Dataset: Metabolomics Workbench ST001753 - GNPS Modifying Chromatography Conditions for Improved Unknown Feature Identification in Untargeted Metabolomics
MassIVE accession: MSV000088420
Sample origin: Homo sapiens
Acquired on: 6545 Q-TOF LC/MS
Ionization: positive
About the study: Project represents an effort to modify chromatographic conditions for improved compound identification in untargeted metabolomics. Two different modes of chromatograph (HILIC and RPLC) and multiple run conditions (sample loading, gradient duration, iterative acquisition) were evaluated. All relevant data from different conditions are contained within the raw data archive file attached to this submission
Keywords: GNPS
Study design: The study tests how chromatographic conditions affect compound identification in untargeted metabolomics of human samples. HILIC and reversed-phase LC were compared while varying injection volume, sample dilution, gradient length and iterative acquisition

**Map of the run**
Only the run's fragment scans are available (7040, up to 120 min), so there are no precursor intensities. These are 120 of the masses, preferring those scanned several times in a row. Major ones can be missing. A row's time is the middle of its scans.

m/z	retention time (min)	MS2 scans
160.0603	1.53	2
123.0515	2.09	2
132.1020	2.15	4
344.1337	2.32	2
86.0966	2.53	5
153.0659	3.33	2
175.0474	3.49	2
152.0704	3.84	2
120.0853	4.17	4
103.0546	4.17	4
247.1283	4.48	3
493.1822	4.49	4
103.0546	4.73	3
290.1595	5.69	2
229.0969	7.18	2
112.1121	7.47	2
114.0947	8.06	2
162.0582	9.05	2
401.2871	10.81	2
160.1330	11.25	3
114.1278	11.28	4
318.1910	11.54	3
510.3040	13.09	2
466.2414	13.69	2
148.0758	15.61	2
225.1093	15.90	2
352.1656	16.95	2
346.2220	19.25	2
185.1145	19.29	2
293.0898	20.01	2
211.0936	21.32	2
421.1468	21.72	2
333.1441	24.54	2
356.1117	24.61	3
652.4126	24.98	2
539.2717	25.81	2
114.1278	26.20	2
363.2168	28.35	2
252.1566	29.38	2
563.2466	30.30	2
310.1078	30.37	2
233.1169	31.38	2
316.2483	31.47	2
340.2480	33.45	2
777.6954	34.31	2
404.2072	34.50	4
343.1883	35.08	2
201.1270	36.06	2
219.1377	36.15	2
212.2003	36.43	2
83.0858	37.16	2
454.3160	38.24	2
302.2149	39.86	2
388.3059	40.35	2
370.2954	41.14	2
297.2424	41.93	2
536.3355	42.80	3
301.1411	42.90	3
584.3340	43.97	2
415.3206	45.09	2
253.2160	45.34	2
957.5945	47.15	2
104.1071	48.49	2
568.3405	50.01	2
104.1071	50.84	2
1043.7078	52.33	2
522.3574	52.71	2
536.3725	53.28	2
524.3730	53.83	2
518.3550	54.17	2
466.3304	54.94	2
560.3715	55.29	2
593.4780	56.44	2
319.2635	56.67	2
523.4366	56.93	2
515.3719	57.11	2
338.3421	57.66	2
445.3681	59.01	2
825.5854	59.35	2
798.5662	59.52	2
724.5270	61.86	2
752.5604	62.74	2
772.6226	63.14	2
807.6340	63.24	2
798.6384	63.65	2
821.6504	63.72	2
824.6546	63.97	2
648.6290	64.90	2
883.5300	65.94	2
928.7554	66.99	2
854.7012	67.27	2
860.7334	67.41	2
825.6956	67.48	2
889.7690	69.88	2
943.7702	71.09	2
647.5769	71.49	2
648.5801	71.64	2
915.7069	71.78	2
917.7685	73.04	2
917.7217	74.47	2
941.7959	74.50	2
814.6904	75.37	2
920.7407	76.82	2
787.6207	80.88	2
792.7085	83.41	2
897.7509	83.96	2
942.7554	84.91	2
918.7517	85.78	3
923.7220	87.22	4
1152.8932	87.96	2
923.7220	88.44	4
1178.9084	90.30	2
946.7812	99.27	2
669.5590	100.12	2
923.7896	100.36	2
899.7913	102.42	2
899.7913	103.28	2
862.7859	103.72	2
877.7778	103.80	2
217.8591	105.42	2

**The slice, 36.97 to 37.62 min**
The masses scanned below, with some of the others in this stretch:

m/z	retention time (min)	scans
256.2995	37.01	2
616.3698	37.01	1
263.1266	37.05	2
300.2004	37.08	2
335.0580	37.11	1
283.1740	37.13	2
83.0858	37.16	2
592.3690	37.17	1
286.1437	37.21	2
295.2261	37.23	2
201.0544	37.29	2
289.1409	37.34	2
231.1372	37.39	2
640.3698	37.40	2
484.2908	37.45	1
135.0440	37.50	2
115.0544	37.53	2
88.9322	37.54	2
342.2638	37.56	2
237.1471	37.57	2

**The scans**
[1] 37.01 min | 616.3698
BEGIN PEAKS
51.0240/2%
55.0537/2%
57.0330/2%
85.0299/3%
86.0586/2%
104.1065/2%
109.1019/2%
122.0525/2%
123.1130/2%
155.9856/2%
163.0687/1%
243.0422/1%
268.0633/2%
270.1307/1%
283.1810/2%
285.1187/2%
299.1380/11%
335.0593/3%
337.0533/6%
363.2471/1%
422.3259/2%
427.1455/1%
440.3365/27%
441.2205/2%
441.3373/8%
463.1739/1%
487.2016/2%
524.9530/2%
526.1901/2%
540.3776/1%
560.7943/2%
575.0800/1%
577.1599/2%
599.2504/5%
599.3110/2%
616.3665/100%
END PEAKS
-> Precursor loses C6H8O6 to 440.3365. Low-mass fragments fit 104.1065 C5H14NO+, 57.0330 C3H5O+, 55.0537 C4H7+. Formula: undetermined. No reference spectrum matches.

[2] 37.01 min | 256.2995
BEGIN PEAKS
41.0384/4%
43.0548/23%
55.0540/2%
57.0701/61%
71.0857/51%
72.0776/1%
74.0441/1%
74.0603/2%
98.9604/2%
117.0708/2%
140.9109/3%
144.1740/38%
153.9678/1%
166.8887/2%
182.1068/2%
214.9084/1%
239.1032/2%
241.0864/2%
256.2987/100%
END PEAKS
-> The ion is C17H38N+. (p = 0.99).
Assigned peaks: 256.2987 C17H38N+ (precursor) | 144.1740 C9H22N+ (C8H16 lost) | 71.0857 C5H11+ (C12H27N lost) | 57.0701 C4H9+ (C13H29N lost) | 43.0548 C3H7+ | 41.0384 C3H5+

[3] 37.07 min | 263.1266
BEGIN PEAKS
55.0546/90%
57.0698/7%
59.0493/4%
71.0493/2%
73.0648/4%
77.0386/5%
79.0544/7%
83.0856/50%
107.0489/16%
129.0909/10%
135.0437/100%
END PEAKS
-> The ion is C15H19O4+. (p = 1.00).
Assigned peaks: 135.0437 C8H7O2+ (C7H12O2 lost) | 129.0909 C7H13O2+ (C8H6O2 lost) | 107.0489 C7H7O+ (C8H12O3 lost) | 83.0856 C6H11+ (C9H8O4 lost) | 79.0544 C6H7+ (C9H12O4 lost) | 77.0386 C6H5+ (C9H14O4 lost) | 57.0698 C4H9+ | 55.0546 C4H7+

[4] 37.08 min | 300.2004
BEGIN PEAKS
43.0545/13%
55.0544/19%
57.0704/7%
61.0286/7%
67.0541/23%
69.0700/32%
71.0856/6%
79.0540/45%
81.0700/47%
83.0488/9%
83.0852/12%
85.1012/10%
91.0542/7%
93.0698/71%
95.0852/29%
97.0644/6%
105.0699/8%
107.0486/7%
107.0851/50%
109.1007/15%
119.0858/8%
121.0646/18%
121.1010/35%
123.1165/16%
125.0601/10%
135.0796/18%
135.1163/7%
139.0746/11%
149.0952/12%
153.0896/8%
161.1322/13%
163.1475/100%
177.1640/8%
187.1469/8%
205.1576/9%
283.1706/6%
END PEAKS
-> The ion is C16H30NO2S+. (p = 0.93).
Assigned peaks: 205.1576 C14H21O+ | 187.1469 C14H19+ | 177.1640 C13H21+ (C3H9NO2S lost) | 163.1475 C12H19+ (C4H11NO2S lost) | 161.1322 C12H17+ | 149.0952 C10H13O+ | 139.0746 C8H11O2+ (C8H19NS lost) | 135.1163 C10H15+ (C6H15NO2S lost) | 135.0796 C9H11O+ | 125.0601 C7H9O2+ (C9H21NS lost) | 123.1165 C9H15+ (C7H15NO2S lost) | 121.1010 C9H13+ (C7H17NO2S lost) | 121.0646 C8H9O+ | 119.0858 C9H11+ | 109.1007 C8H13+ (C8H17NO2S lost) | 107.0851 C8H11+ (C8H19NO2S lost) | 107.0486 C7H7O+ | 105.0699 C8H9+ | 97.0644 C6H9O+ | 95.0852 C7H11+ | 93.0698 C7H9+ | 91.0542 C7H7+ | 85.1012 C6H13+ | 83.0852 C6H11+ | 83.0488 C5H7O+ | 81.0700 C6H9+ | 79.0540 C6H7+ | 71.0856 C5H11+ | 69.0700 C5H9+ | 67.0541 C5H7+ | 61.0286 C2H5O2+ | 57.0704 C4H9+ | 55.0544 C4H7+ | 43.0545 C3H7+

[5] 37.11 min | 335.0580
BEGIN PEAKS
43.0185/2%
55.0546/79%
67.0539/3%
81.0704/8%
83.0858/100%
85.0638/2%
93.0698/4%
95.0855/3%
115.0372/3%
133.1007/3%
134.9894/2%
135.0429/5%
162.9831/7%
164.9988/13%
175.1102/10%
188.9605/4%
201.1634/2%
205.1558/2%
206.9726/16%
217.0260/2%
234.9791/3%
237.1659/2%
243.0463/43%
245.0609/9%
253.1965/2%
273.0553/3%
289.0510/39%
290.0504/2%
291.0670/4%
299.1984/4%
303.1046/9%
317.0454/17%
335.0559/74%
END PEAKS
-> Precursor loses CH2O2 to 289.0510. Low-mass fragments fit 83.0858 C6H11+, 81.0704 C6H9+, 55.0546 C4H7+. Formula: undetermined. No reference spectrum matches.

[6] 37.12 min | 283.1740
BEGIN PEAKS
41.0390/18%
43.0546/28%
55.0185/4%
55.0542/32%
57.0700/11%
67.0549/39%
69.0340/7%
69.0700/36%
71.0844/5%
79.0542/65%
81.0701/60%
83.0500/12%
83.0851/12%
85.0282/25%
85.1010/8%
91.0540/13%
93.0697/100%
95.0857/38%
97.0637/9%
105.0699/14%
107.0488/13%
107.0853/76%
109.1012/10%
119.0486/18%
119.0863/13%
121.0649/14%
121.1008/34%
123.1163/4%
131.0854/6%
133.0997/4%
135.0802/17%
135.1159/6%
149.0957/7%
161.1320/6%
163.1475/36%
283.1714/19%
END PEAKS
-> Low-mass fragments fit 161.1320 C12H17+, 149.0957 C10H13O+, 135.0802 C9H11O+, 121.1008 C9H13+, 121.0649 C8H9O+, 109.1012 C8H13+, 107.0853 C8H11+, 107.0488 C7H7O+, 105.0699 C8H9+, 95.0857 C7H11+, 93.0697 C7H9+, 91.0540 C7H7+, 85.1010 C6H13+, 85.0282 C4H5O2+, 83.0851 C6H11+, 81.0701 C6H9+, 79.0542 C6H7+, 69.0700 C5H9+, 69.0340 C4H5O+, 57.0700 C4H9+, 55.0542 C4H7+, 43.0546 C3H7+, 41.0390 C3H5+. Formula candidates: C12H27O7+ 0.16. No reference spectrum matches.

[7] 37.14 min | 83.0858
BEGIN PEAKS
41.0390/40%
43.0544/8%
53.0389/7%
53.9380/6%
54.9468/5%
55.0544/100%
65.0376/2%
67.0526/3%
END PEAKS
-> The ion is C6H11+. (p = 0.94).
Assigned peaks: 55.0544 C4H7+ (C2H4 lost) | 53.0389 C4H5+ (C2H6 lost) | 43.0544 C3H7+ (C3H4 lost) | 41.0390 C3H5+ (C3H6 lost)

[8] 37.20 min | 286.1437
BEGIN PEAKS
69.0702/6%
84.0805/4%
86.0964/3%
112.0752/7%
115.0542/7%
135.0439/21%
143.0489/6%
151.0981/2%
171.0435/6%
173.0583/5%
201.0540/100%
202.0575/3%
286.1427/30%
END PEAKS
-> [M+H]+, C17H19NO3, O=C(C=CC=Cc1ccc2c(c1)OCO2)N1CCCCC1, Piperine [level 2] A positional isomer or stereoisomer could give the same spectrum. (Alkaloids and derivatives).
Assigned peaks: 286.1427 C17H20NO3+ (precursor) | 201.0540 C12H9O3+ (*C(=O)C=CC=Cc1ccc2c(c1)OCO2) | 171.0435 C11H7O2+ (C6H13NO lost) | 143.0489 C10H7O+ (C7H13NO2 lost) | 135.0439 C8H7O2+ (C9H13NO lost) | 115.0542 C9H7+ (C8H13NO3 lost) | 112.0752 C6H10NO+ (*C(=O)N1CCCCC1) | 86.0964 C5H12N+ (*N1CCCCC1) | 84.0805 C5H10N+ tetrahydropyridinium (piperidine type) | 69.0702 C5H9+

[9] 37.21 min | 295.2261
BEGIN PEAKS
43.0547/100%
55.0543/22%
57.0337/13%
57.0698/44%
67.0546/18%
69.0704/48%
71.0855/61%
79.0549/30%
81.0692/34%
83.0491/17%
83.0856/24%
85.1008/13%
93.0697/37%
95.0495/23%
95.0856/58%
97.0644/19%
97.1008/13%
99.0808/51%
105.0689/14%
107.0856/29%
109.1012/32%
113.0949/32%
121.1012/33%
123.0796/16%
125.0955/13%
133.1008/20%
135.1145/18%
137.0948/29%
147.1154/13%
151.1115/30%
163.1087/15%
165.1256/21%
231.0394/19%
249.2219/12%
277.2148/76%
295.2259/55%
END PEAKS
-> Ion C18H31O3+, likely [M+H]+ of C18H30O3; structure open. (p = 0.91).
Assigned peaks: 295.2259 C18H31O3+ (precursor) | 277.2148 C18H29O2+ (H2O lost) | 249.2219 C17H29O+ (CH2O2 lost) | 151.1115 C10H15O+ (C8H16O2 lost) | 137.0948 C9H13O+ (C9H18O2 lost) | 133.1008 C10H13+ (C8H18O3 lost) | 125.0955 C8H13O+ (C10H18O2 lost) | 123.0796 C8H11O+ (C10H20O2 lost) | 121.1012 C9H13+ (C9H18O3 lost) | 113.0949 C7H13O+ (C11H18O2 lost) | 109.1012 C8H13+ (C10H18O3 lost) | 107.0856 C8H11+ (C10H20O3 lost) | 105.0689 C8H9+ (C10H22O3 lost) | 99.0808 C6H11O+ (C12H20O2 lost) | 97.1008 C7H13+ (C11H18O3 lost) | 97.0644 C6H9O+ (C12H22O2 lost) | 95.0856 C7H11+ | 95.0495 C6H7O+ | 93.0697 C7H9+ | 85.1008 C6H13+ | 83.0856 C6H11+ | 83.0491 C5H7O+ | 81.0692 C6H9+ | 79.0549 C6H7+ | 71.0855 C5H11+ | 69.0704 C5H9+ | 67.0546 C5H7+ | 57.0698 C4H9+ | 57.0337 C3H5O+ | 55.0543 C4H7+ | 43.0547 C3H7+

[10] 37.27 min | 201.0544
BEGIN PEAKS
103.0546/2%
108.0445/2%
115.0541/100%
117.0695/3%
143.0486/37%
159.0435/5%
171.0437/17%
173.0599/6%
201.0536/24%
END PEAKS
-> The ion is C12H9O3+. (p = 1.00).
Assigned peaks: 201.0536 C12H9O3+ (precursor) | 173.0599 C11H9O2+ (CO lost) | 171.0437 C11H7O2+ (CH2O lost) | 159.0435 C10H7O2+ (C2H2O lost) | 143.0486 C10H7O+ (C2H2O2 lost) | 115.0541 C9H7+ (C3H2O3 lost)

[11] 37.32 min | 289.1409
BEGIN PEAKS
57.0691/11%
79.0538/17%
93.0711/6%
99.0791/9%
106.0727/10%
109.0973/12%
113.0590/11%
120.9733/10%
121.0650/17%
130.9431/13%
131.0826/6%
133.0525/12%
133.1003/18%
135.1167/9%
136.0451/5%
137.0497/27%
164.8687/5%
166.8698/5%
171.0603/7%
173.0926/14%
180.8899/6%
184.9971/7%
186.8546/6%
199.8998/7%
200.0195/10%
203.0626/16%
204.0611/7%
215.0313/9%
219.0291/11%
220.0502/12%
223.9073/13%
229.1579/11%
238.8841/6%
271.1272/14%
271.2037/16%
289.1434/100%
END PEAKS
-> Low-mass fragments fit 135.1167 C10H15+, 133.1003 C10H13+, 121.0650 C8H9O+, 79.0538 C6H7+, 57.0691 C4H9+. Formula: undetermined. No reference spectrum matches.

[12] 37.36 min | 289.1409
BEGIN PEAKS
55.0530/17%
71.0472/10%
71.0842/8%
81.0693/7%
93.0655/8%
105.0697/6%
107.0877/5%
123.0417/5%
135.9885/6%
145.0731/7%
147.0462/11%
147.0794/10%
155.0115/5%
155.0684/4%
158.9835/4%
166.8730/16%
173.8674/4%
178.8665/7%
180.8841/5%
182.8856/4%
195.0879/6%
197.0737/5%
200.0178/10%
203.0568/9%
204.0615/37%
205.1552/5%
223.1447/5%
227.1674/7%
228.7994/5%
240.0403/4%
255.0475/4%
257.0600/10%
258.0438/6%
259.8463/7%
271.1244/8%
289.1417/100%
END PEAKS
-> Low-mass fragments fit 105.0697 C8H9+, 81.0693 C6H9+. Formula: undetermined. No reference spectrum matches.

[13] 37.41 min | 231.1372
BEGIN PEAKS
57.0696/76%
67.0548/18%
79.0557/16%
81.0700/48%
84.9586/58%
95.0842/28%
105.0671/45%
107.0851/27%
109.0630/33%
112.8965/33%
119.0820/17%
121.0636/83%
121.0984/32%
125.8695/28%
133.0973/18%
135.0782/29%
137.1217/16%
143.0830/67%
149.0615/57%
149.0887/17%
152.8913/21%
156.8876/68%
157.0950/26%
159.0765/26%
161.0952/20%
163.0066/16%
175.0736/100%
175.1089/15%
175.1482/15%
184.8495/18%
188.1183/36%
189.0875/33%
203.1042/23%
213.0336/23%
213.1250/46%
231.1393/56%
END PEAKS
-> Precursor loses C4H8 to 175.0736. Low-mass fragments fit 107.0851 C8H11+, 81.0700 C6H9+, 67.0548 C5H7+, 57.0696 C4H9+. Formula: undetermined. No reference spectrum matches.

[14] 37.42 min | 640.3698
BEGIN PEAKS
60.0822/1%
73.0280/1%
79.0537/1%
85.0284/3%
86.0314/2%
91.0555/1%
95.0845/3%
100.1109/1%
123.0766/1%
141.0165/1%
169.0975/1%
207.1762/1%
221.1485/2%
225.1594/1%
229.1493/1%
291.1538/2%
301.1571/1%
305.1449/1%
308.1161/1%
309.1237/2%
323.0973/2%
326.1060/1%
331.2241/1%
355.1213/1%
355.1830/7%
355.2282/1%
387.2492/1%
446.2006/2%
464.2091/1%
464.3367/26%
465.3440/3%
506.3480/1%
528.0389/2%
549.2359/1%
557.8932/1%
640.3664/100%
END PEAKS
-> Precursor loses C6H8O6 to 464.3367. Low-mass fragments fit 85.0284 C4H5O2+, 79.0537 C6H7+, 73.0280 C3H5O2+. Formula: undetermined. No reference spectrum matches.

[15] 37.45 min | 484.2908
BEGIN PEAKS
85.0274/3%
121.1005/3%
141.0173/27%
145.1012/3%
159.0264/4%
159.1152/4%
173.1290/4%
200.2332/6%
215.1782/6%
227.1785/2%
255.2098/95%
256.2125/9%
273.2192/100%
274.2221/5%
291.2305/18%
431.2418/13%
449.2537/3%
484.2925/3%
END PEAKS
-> The ion is C25H42NO8+. (p = 1.00). Likely class: Steroids and steroid derivatives.
Assigned peaks: 484.2925 C25H42NO8+ (precursor) | 431.2418 C25H35O6+ (2 H2O + NH3 lost) | 291.2305 C19H31O2+ (C6H11NO6 lost) | 255.2098 C19H27+ | 215.1782 C16H23+ | 141.0173 C6H5O4+

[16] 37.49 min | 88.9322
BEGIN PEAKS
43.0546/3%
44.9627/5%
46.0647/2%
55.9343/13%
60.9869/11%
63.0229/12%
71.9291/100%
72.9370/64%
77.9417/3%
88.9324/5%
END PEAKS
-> Likely inorganic or metal-containing ion. (p = 0.80)

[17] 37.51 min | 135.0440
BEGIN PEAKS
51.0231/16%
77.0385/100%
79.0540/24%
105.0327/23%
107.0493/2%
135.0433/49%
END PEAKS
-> The ion is C8H7O2+. (p = 1.00).
Assigned peaks: 135.0433 C8H7O2+ (precursor) | 105.0327 C7H5O+ (CH2O lost) | 79.0540 C6H7+ (C2O2 lost) | 77.0385 C6H5+ (C2H2O2 lost) | 51.0231 C4H3+ (C4H4O2 lost)

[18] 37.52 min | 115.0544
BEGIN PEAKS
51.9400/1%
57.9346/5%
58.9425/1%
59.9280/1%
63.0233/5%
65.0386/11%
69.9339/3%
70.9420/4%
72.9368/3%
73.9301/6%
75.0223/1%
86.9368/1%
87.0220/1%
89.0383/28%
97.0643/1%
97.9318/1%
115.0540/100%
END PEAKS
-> The ion is C9H7+. (p = 1.00).
Assigned peaks: 115.0540 C9H7+ (precursor) | 89.0383 C7H5+ (C2H2 lost) | 65.0386 C5H5+ (C4H2 lost) | 63.0233 C5H3+ (C4H4 lost)

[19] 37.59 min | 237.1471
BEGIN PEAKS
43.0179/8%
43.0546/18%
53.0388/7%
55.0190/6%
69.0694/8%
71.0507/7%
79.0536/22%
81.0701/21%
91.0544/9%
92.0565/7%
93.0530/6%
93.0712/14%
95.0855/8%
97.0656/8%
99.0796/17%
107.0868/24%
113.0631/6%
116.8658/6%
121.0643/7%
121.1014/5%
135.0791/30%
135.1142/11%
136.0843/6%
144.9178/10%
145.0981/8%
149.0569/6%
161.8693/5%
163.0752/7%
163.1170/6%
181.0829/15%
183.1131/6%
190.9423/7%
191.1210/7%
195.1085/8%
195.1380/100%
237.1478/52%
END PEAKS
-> The ion is C14H21O3+. A better scan would help confirm this. (p = 0.98).
Assigned peaks: 237.1478 C14H21O3+ (precursor) | 195.1380 C12H19O2+ (C2H2O lost) | 163.0752 C10H11O2+ (C4H10O lost) | 121.1014 C9H13+ (C5H8O3 lost) | 121.0643 C8H9O+ (C6H12O2 lost) | 99.0796 C6H11O+ (C8H10O2 lost) | 95.0855 C7H11+ (C7H10O3 lost) | 91.0544 C7H7+ (C7H14O3 lost) | 81.0701 C6H9+ (C8H12O3 lost) | 79.0536 C6H7+ (C8H14O3 lost) | 69.0694 C5H9+ (C9H12O3 lost) | 53.0388 C4H5+ (C10H16O3 lost) | 43.0546 C3H7+ (C11H14O3 lost) | 43.0179 C2H3O+ (C12H18O2 lost)
Possible structures for C14H22O4 [M+H-H2O]+ (probability): CCCCCc1oc(C(O)CC(=O)O)c(C)c1C (in silico), p=12% | CCCCCc1oc(CCC(=O)O)c(CO)c1C (in silico), p=3% | something else, p=85%

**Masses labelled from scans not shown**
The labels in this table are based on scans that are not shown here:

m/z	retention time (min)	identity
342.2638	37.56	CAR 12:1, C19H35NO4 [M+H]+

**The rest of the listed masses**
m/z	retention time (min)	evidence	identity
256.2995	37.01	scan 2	C17H38N+
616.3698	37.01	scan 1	unknown
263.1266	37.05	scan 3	C15H19O4+
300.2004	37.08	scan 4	C16H30NO2S+
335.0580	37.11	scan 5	unknown
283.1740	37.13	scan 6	unknown
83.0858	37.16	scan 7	C6H11+
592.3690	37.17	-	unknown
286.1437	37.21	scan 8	putatively Piperine, C17H19NO3 [M+H]+
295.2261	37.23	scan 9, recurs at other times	probably C18H30O3 [M+H]+ (perhaps background, or a peak's tail)
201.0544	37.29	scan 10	C12H9O3+
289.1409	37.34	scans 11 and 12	unknown
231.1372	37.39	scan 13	unknown
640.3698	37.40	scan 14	unknown
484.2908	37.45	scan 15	C25H42NO8+
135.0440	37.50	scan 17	C8H7O2+
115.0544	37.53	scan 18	C9H7+
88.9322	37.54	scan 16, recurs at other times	probably an inorganic or metal-containing ion (perhaps background, or a peak's tail)
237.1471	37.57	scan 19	probably C14H21O3+